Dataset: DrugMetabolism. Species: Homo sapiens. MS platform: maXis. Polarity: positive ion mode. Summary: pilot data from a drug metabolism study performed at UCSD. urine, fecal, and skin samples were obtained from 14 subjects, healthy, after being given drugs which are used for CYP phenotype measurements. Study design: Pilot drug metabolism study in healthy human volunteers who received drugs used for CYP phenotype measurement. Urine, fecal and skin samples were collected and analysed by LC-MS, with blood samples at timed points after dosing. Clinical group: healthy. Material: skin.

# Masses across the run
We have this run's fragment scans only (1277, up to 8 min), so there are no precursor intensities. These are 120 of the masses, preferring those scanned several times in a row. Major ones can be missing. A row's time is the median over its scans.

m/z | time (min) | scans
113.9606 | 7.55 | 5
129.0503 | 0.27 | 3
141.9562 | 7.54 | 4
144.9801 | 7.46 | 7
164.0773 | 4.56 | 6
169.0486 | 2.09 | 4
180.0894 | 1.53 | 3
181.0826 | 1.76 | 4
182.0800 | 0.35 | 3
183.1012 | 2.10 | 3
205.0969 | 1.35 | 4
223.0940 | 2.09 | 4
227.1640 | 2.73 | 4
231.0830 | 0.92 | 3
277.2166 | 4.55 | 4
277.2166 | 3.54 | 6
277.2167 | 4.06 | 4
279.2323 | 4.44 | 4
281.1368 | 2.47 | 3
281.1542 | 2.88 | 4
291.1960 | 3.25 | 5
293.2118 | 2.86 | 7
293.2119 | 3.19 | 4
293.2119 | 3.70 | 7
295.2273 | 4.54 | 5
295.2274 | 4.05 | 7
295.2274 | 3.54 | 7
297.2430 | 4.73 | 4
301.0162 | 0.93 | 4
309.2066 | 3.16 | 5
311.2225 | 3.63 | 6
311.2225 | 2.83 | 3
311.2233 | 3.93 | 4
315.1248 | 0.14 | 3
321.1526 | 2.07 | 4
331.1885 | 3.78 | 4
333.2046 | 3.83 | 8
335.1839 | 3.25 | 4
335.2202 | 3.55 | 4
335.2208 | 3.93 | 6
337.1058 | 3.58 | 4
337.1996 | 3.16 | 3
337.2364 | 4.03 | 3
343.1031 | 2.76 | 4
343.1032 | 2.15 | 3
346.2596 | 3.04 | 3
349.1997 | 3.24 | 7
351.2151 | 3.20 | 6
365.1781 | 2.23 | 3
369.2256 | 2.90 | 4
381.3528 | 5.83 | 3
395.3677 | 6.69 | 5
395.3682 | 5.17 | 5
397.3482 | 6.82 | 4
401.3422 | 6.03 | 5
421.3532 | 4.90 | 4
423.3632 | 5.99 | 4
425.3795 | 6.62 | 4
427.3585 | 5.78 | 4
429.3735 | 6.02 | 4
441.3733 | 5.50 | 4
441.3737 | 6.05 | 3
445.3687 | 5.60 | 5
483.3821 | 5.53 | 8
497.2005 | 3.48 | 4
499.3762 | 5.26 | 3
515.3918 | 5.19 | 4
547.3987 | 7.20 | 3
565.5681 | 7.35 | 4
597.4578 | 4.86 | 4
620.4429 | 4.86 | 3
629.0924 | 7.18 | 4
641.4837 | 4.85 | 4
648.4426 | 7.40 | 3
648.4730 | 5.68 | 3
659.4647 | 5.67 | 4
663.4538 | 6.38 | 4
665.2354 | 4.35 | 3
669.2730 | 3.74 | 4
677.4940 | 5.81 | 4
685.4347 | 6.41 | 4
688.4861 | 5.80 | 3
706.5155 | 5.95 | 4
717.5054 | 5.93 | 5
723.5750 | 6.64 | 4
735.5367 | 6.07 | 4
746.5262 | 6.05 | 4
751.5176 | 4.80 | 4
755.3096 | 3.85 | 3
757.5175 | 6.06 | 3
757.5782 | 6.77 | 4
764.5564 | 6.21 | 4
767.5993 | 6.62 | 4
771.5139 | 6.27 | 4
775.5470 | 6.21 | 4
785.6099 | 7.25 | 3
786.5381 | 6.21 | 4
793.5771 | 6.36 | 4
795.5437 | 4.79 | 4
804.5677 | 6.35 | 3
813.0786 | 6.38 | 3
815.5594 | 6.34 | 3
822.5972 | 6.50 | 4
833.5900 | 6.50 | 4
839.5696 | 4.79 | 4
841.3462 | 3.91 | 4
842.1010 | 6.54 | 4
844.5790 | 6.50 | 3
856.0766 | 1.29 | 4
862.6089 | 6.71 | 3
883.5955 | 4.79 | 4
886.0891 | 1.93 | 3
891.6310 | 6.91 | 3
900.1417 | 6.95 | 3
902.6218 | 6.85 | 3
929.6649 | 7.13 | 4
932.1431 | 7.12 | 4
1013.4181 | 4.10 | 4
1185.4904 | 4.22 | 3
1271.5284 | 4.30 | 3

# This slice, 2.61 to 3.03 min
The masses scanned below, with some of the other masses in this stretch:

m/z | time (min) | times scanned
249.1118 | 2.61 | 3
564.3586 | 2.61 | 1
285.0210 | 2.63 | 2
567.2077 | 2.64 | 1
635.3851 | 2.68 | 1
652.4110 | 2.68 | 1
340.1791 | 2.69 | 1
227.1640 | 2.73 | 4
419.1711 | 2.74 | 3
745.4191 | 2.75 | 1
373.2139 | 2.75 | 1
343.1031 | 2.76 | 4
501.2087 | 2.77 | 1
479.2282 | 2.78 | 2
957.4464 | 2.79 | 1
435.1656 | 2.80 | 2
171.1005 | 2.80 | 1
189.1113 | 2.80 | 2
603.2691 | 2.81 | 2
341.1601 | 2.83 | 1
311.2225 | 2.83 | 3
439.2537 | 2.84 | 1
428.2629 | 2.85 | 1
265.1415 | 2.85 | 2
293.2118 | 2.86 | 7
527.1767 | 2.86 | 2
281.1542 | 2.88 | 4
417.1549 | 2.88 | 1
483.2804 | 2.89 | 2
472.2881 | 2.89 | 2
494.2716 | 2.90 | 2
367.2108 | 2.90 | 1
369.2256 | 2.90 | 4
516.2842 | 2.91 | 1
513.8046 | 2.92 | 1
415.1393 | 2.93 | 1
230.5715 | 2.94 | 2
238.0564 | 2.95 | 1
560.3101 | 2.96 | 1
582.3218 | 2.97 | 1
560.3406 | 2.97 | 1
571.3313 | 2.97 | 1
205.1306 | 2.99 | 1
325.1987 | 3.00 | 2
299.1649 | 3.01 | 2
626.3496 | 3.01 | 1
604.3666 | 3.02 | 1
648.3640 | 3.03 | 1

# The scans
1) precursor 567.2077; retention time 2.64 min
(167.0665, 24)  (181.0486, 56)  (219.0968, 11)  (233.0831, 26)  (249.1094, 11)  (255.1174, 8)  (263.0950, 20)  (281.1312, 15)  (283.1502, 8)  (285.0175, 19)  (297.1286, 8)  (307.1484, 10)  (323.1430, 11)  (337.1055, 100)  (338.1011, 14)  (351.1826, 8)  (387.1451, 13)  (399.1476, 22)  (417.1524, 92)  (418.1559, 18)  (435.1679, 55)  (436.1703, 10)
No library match. No formula scored well. Mass differences fit C5H8O4 to 435.1679, C6H12O6 to 387.1451.

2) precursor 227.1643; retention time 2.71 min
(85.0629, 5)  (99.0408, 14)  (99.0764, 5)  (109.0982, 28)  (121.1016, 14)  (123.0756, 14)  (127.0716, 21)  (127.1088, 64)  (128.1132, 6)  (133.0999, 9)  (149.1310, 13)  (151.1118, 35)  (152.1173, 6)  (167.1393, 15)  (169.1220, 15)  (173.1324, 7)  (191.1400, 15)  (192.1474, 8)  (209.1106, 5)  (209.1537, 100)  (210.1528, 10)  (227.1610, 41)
Ion C13H23O3+, likely [M+H]+ of C13H22O3; structure open.
Peaks: m/z 85.0629 C5H9O+ | m/z 121.1016 C9H13+ | m/z 133.0999 C10H13+ | m/z 149.1310 C11H17+ (loss of C2H6O3) | m/z 151.1118 C10H15O+ (loss of C3H8O2) | m/z 169.1220 C10H17O2+ (loss of C3H6O) | m/z 173.1324 C13H17+ (loss of 3 H2O) | m/z 209.1537 C13H21O2+ (loss of H2O) | m/z 227.1610 precursor

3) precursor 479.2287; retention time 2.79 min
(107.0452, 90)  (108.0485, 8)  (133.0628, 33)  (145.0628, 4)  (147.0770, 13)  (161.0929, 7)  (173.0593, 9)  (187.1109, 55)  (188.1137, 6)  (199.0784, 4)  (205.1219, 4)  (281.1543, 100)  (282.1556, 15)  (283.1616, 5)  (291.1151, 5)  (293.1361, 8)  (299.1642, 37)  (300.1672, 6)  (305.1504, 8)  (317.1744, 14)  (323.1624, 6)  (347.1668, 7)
[M+H]+ of C25H34O9; a weak lead is OCC1OC(OC(CCc2ccc(O)cc2)CC(O)CCc2ccc(O)cc2)C(O)C(O)C1O or something close to it. Likely class: Diarylheptanoids.
Structure candidates for C25H34O9 [M+H]+, most likely first: OCC1OC(OC(CCc2ccc(O)cc2)CC(O)CCc2ccc(O)cc2)C(O)C(O)C1O, p=0.32 | OCC1OC(OC(CCc2ccc(O)cc2)C(O)CCCc2ccc(O)cc2)C(O)C(O)C1O, p=0.04 | other, p=0.64
Peaks: m/z 133.0628 C9H9O+ | m/z 145.0628 C10H9O+ | m/z 173.0593 C11H9O2+ | m/z 187.1109 C13H15O+ | m/z 199.0784 C6H15O7+ | m/z 205.1219 C13H17O2+ | m/z 281.1543 C19H21O2+ | m/z 293.1361 C16H21O5+ | m/z 299.1642 C19H23O3+ | m/z 317.1744 C19H25O4+ | m/z 347.1668 C16H27O8+

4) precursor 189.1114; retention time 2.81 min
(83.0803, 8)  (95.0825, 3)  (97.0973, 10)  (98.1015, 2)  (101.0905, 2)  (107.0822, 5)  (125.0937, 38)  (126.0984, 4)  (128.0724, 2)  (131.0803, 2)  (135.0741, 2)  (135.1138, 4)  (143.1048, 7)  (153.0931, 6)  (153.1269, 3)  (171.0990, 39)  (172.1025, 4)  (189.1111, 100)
Tentatively Azelaic acid, O=C(O)CCCCCCCC(=O)O (C9H16O4, [M+H]+).

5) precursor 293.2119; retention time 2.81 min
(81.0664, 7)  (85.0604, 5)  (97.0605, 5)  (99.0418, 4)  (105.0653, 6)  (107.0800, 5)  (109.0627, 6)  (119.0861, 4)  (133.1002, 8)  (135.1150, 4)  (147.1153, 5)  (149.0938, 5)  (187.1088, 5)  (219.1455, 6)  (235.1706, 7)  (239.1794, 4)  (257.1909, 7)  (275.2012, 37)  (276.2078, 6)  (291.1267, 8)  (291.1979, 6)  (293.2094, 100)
Best ion formula, uncertain: C18H29O3+.
Peaks: m/z 109.0627 C7H9O+ | m/z 119.0861 C9H11+ | m/z 133.1002 C10H13+ | m/z 135.1150 C10H15+ | m/z 147.1153 C11H15+ | m/z 149.0938 C10H13O+ | m/z 235.1706 C15H23O2+ (loss of C3H6O) | m/z 239.1794 C18H23+ (loss of 3 H2O) | m/z 257.1909 C18H25O+ (loss of 2 H2O) | m/z 275.2012 C18H27O2+ (loss of H2O) | m/z 293.2094 precursor

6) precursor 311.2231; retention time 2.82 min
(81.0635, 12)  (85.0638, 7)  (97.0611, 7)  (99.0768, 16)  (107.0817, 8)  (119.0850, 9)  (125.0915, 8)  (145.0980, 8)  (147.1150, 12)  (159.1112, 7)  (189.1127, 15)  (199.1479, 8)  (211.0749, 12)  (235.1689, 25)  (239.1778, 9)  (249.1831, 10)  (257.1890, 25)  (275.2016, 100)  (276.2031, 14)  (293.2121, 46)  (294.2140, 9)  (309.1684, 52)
Ion C18H31O4+, likely [M+H]+ of C18H30O4; structure open.
Peaks: m/z 85.0638 C5H9O+ | m/z 119.0850 C9H11+ | m/z 147.1150 C11H15+ | m/z 189.1127 C9H17O4+ | m/z 199.1479 C15H19+ | m/z 235.1689 C15H23O2+ (loss of C3H8O2) | m/z 239.1778 C18H23+ | m/z 249.1831 C16H25O2+ (loss of C2H6O2) | m/z 257.1890 C18H25O+ (loss of 3 H2O) | m/z 275.2016 C18H27O2+ (loss of 2 H2O) | m/z 293.2121 C18H29O3+ (loss of H2O)

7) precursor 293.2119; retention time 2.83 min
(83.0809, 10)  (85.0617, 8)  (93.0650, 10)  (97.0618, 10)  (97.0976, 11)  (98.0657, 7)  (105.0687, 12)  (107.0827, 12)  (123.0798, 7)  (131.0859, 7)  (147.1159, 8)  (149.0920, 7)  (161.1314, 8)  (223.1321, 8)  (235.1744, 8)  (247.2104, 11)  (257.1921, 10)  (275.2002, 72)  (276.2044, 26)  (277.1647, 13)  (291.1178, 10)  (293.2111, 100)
Appears at about the same time as scan 6, and together they fit one molecule, C18H30O4, as [M+H]+ there and [M+H-H2O]+ here. The ion is then C18H29O3+.
Peaks: m/z 105.0687 C8H9+ | m/z 123.0798 C8H11O+ | m/z 131.0859 C10H11+ | m/z 147.1159 C11H15+ | m/z 161.1314 C12H17+ | m/z 223.1321 C13H19O3+ (loss of C5H10) | m/z 275.2002 C18H27O2+ (loss of H2O) | m/z 293.2111 precursor

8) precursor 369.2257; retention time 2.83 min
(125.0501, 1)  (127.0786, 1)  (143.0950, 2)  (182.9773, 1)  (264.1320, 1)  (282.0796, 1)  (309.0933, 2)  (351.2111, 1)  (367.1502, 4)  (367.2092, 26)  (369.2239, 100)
Best ion formula, uncertain: C20H33O6+. This ion alone may not settle the call.

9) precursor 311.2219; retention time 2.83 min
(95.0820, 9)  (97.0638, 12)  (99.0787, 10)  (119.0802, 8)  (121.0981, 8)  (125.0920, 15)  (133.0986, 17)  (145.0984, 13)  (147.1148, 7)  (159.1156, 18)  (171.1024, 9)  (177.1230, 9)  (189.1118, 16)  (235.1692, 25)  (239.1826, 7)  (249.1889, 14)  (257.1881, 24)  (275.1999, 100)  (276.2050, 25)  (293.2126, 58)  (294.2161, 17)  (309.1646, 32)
Ion C18H31O4+, likely [M+H]+ of C18H30O4; structure open.
Peaks: m/z 97.0638 C6H9O+ | m/z 99.0787 C6H11O+ | m/z 147.1148 C11H15+ | m/z 159.1156 C12H15+ | m/z 171.1024 C9H15O3+ | m/z 189.1118 C9H17O4+ | m/z 235.1692 C15H23O2+ (loss of C3H8O2) | m/z 257.1881 C18H25O+ (loss of 3 H2O) | m/z 275.1999 C18H27O2+ (loss of 2 H2O) | m/z 293.2126 C18H29O3+ (loss of H2O)

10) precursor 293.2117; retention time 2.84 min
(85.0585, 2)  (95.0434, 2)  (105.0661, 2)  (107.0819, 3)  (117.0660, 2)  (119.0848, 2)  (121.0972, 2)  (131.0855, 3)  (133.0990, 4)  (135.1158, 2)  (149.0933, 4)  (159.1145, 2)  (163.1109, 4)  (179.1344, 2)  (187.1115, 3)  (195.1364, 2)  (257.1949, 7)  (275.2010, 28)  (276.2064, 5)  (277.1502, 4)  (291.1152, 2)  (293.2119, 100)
Comes out with scan 6, and the two masses fit one molecule, C18H30O4, as [M+H]+ there and [M+H-H2O]+ here. So this ion is probably C18H29O3+.
Peaks: m/z 119.0848 C9H11+ | m/z 131.0855 C10H11+ | m/z 133.0990 C10H13+ | m/z 135.1158 C10H15+ | m/z 159.1145 C12H15+ | m/z 163.1109 C11H15O+ | m/z 195.1364 C12H19O2+ (loss of C6H10O) | m/z 275.2010 C18H27O2+ (loss of H2O) | m/z 293.2119 precursor

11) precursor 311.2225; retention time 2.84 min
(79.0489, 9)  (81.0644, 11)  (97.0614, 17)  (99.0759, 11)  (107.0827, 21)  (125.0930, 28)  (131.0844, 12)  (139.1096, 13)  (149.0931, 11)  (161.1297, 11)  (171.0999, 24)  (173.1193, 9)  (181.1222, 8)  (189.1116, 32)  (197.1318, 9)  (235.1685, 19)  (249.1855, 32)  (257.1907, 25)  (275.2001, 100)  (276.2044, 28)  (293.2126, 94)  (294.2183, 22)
The ion is C18H31O4+.
Peaks: m/z 131.0844 C10H11+ | m/z 139.1096 C9H15O+ | m/z 171.0999 C9H15O3+ | m/z 181.1222 C11H17O2+ | m/z 189.1116 C9H17O4+ | m/z 197.1318 C15H17+ | m/z 235.1685 C15H23O2+ (loss of C3H8O2) | m/z 249.1855 C16H25O2+ (loss of C2H6O2) | m/z 257.1907 C18H25O+ (loss of 3 H2O) | m/z 275.2001 C18H27O2+ (loss of 2 H2O) | m/z 293.2126 C18H29O3+ (loss of H2O)

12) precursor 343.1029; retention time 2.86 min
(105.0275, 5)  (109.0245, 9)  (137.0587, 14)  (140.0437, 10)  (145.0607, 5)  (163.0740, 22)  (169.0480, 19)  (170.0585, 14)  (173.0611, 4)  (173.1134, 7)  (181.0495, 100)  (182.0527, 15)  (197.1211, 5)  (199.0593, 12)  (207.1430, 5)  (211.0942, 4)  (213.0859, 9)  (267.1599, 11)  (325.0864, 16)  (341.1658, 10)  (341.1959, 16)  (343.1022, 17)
Best ion formula, uncertain: C15H19O9+. This scan alone may not settle the call.
Peaks: m/z 137.0587 C8H9O2+ | m/z 163.0740 C10H11O2+ | m/z 169.0480 C8H9O4+ | m/z 181.0495 C9H9O4+ | m/z 199.0593 C9H11O5+ | m/z 211.0942 C11H15O4+ | m/z 343.1022 precursor

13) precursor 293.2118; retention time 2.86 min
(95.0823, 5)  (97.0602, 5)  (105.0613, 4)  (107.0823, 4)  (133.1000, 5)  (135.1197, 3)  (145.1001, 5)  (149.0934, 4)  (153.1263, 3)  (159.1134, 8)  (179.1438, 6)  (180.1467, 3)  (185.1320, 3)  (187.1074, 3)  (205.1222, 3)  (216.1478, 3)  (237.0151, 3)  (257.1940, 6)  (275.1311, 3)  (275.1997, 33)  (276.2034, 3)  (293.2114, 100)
Elutes with scan 6, and together they fit one molecule, C18H30O4, as [M+H]+ there and [M+H-H2O]+ here. The ion is then C18H29O3+.
Peaks: m/z 133.1000 C10H13+ | m/z 145.1001 C11H13+ | m/z 153.1263 C10H17O+ | m/z 179.1438 C12H19O+ | m/z 205.1222 C13H17O2+ (loss of C5H12O) | m/z 275.1997 C18H27O2+ (loss of H2O) | m/z 293.2114 precursor

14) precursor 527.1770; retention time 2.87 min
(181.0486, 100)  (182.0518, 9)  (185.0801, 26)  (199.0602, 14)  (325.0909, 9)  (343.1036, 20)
[M+H]+ of C24H30O13; a weak lead is COc1cc(C(=O)OCC2OC(Oc3cc(OC)c(OC)c(OC)c3)C(O)C(O)C2O)cc(OC)c1O or something close to it. Likely class: Tannins.
Structure candidates for C24H30O13 [M+H]+, most likely first: COc1cc(C(=O)OCC2OC(Oc3cc(OC)c(OC)c(OC)c3)C(O)C(O)C2O)cc(OC)c1O, p=0.12 | COc1cc(OC)c(OC2OC(COC(=O)c3cc(OC)c(O)c(OC)c3)C(O)C(O)C2O)c(OC)c1 (in silico), p=0.04 | other, p=0.84
Peaks: m/z 181.0486 C9H9O4+ | m/z 185.0801 C9H13O4+ | m/z 199.0602 C9H11O5+ | m/z 325.0909 C15H17O8+ | m/z 343.1036 C15H19O9+

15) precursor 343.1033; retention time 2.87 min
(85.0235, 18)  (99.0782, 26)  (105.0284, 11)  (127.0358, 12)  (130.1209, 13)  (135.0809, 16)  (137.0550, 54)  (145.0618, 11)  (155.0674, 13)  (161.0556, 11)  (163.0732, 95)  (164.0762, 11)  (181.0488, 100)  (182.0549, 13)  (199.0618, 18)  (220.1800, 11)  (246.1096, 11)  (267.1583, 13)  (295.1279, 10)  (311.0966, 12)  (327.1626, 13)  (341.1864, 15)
Best ion formula, uncertain: C15H19O9+. This scan alone may not settle the call.

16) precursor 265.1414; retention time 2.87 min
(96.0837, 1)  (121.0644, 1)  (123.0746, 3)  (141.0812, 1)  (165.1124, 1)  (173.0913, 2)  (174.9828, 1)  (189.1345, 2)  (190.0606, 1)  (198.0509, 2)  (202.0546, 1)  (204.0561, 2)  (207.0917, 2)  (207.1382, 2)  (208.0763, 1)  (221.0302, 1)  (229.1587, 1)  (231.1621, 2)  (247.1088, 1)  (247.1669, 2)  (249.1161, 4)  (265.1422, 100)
Best ion formula, uncertain: C15H21O4+. This scan alone may not settle the call.

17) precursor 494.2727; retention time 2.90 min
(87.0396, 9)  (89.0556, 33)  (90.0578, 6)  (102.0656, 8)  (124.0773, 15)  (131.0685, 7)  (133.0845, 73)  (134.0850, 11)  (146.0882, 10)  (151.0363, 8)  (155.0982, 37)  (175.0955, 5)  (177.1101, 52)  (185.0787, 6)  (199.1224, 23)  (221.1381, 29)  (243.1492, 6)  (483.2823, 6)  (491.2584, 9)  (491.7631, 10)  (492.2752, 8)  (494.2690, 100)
Best ion formula, uncertain: C26H40NO8+. This ion alone may not settle the call.

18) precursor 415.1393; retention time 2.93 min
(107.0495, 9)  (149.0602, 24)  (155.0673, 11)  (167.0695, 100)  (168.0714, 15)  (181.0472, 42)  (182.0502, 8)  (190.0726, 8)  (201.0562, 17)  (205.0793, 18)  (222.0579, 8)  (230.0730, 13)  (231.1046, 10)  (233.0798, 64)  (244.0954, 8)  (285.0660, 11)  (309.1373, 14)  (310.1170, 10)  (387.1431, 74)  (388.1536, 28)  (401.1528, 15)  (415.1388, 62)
Best ion formula, uncertain: C22H23O8+.
Peaks: m/z 107.0495 C7H7O+ | m/z 149.0602 C9H9O2+ | m/z 167.0695 C9H11O3+ | m/z 181.0472 C9H9O4+ | m/z 233.0798 C13H13O4+ | m/z 387.1431 C21H23O7+ (loss of CO) | m/z 415.1388 precursor

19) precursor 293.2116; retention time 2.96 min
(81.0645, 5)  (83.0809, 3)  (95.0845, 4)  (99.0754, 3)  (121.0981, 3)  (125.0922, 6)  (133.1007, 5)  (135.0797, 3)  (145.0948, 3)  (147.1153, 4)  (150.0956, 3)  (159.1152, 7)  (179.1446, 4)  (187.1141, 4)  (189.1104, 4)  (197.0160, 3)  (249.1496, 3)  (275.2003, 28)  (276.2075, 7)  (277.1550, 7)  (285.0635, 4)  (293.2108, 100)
Comes out with scan 6, and the two masses fit one molecule, C18H30O4, as [M+H]+ there and [M+H-H2O]+ here. That would make the ion C18H29O3+.
Peaks: m/z 95.0845 C7H11+ | m/z 133.1007 C10H13+ | m/z 135.0797 C9H11O+ | m/z 147.1153 C11H15+ | m/z 159.1152 C12H15+ | m/z 249.1496 C15H21O3+ (loss of C3H8) | m/z 275.2003 C18H27O2+ (loss of H2O) | m/z 293.2108 precursor

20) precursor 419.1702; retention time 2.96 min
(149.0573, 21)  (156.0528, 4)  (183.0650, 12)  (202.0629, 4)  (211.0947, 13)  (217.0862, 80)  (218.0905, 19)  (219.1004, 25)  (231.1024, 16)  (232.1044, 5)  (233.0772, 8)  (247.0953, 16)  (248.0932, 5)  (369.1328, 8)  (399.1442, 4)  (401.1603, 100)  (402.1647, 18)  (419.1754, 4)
Ion C22H27O8+, likely [M+H]+ of C22H26O8; structure open. This scan alone may not settle the call.
Structure candidates for C22H26O8 [M+H]+, most likely first: syringaresinol, COc1cc(C2OCC3C(c4cc(OC)c(O)c(OC)c4)OCC23)cc(OC)c1O, p=0.25 | other, p=0.75
Peaks: m/z 149.0573 C9H9O2+ | m/z 183.0650 C9H11O4+ | m/z 211.0947 C11H15O4+ | m/z 217.0862 C13H13O3+ | m/z 219.1004 C13H15O3+ | m/z 231.1024 C14H15O3+ | m/z 247.0953 C14H15O4+ | m/z 369.1328 C21H21O6+ | m/z 401.1603 C22H25O7+ (loss of H2O)

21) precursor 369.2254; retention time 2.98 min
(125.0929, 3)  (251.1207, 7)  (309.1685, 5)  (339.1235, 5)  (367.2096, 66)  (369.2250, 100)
Best ion formula, uncertain: C20H33O6+. This ion alone may not settle the call.

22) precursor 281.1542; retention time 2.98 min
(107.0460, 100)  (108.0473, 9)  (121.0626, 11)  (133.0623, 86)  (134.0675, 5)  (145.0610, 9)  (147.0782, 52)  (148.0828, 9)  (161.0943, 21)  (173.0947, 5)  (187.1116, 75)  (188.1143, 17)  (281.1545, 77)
Best ion formula, uncertain: C19H21O2+. This scan alone may not settle the call.

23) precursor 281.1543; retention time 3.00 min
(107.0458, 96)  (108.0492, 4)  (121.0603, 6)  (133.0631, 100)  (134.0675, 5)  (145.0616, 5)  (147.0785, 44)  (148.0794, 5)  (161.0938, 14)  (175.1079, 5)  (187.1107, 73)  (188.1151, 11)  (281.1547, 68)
Best ion formula, uncertain: C19H21O2+. This scan alone may not settle the call.
Structure candidates for C19H20O2 [M+H]+, most likely first: 4-O-Methylhonokiol, C=CCc1ccc(O)c(-c2ccc(OC)c(CC=C)c2)c1, p=0.24 | [1,1'-Biphenyl]-4-ol, 2'-methoxy-3,5'-di-2-propenyl-, C=CCc1ccc(OC)c(-c2ccc(O)c(CC=C)c2)c1, p=0.03 | other, p=0.73
Peaks: m/z 133.0631 C9H9O+ | m/z 147.0785 C10H11O+ | m/z 161.0938 C11H13O+ | m/z 187.1107 C13H15O+ (loss of C6H6O) | m/z 281.1547 precursor

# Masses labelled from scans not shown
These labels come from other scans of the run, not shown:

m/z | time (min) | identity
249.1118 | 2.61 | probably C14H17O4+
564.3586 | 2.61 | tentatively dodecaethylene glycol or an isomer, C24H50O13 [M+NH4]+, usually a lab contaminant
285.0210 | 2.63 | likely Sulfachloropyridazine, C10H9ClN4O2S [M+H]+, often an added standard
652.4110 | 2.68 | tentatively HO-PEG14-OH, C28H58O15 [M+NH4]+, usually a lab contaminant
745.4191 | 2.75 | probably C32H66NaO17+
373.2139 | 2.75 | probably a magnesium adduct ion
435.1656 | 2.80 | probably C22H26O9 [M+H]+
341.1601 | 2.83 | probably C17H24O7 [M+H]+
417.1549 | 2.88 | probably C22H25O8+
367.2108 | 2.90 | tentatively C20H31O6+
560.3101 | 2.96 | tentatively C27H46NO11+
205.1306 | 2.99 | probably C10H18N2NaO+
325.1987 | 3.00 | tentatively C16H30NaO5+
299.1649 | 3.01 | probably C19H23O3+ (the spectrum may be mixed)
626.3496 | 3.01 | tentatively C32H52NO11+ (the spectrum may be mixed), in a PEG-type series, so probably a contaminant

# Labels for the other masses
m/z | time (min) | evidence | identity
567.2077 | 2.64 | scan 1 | unknown
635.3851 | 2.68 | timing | probably [M+H]+ of the molecule that gives 652.4110 (tentatively HO-PEG14-OH), usually a lab contaminant
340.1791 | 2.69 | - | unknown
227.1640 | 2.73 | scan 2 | probably C13H22O3 [M+H]+
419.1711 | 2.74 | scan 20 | probably C22H26O8 [M+H]+
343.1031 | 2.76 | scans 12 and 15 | tentatively C15H19O9+
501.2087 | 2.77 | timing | probably [M+Na]+ of the molecule that gives 479.2282 (C25H34O9)
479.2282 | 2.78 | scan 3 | tentatively OCC1OC(OC(CCc2ccc(O)cc2)CC(O)CCc2ccc(O)cc2)C(O)C(O)C1O or an isomer, C25H34O9 [M+H]+
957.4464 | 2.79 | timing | probably [2M+H]+ of the molecule that gives 479.2282 (C25H34O9)
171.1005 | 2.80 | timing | probably [M+H-H2O]+ of the molecule that gives 189.1113 (tentatively Azelaic acid)
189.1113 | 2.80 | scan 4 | tentatively Azelaic acid, C9H16O4 [M+H]+
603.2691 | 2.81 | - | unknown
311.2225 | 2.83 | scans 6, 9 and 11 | probably C18H30O4 [M+H]+
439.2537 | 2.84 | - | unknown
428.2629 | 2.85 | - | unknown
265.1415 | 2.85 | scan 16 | tentatively C15H21O4+
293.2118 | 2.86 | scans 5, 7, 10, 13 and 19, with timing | probably [M+H-H2O]+ of the molecule that gives 311.2225 (C18H30O4)
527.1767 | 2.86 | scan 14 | tentatively COc1cc(C(=O)OCC2OC(Oc3cc(OC)c(OC)c(OC)c3)C(O)C(O)C2O)cc(OC)c1O or an isomer, C24H30O13 [M+H]+
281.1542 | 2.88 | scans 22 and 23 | tentatively C19H21O2+
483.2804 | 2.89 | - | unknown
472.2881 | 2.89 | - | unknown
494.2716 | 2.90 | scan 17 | tentatively C26H40NO8+
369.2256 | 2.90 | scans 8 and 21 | tentatively C20H33O6+
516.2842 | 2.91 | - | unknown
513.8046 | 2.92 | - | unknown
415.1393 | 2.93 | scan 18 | tentatively C22H23O8+
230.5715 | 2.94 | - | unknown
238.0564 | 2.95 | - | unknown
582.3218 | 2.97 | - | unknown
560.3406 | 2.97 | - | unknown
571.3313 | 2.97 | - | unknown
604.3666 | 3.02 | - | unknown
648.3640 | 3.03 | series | probably a PEG-type polymer or detergent, in a series with steps of C2H4O

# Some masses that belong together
- At 2.68 min, 2 masses probably come from one molecule, tentatively HO-PEG14-OH (C28H58O15), usually a lab contaminant: 652.4110 [M+NH4]+ and 635.3851 [M+H]+.
- At 2.78 min, 3 masses probably come from one molecule, tentatively OCC1OC(OC(CCc2ccc(O)cc2)CC(O)CCc2ccc(O)cc2)C(O)C(O)C1O or an isomer (C25H34O9): 479.2282 [M+H]+, 501.2087 [M+Na]+ and 957.4464 [2M+H]+.
- At 2.80 min, 2 masses probably come from one molecule, tentatively Azelaic acid (C9H16O4): 189.1113 [M+H]+ and 171.1005 [M+H-H2O]+.
- At 2.83 min, 2 masses probably come from one molecule, C18H30O4: 311.2225 [M+H]+ and 293.2118 [M+H-H2O]+.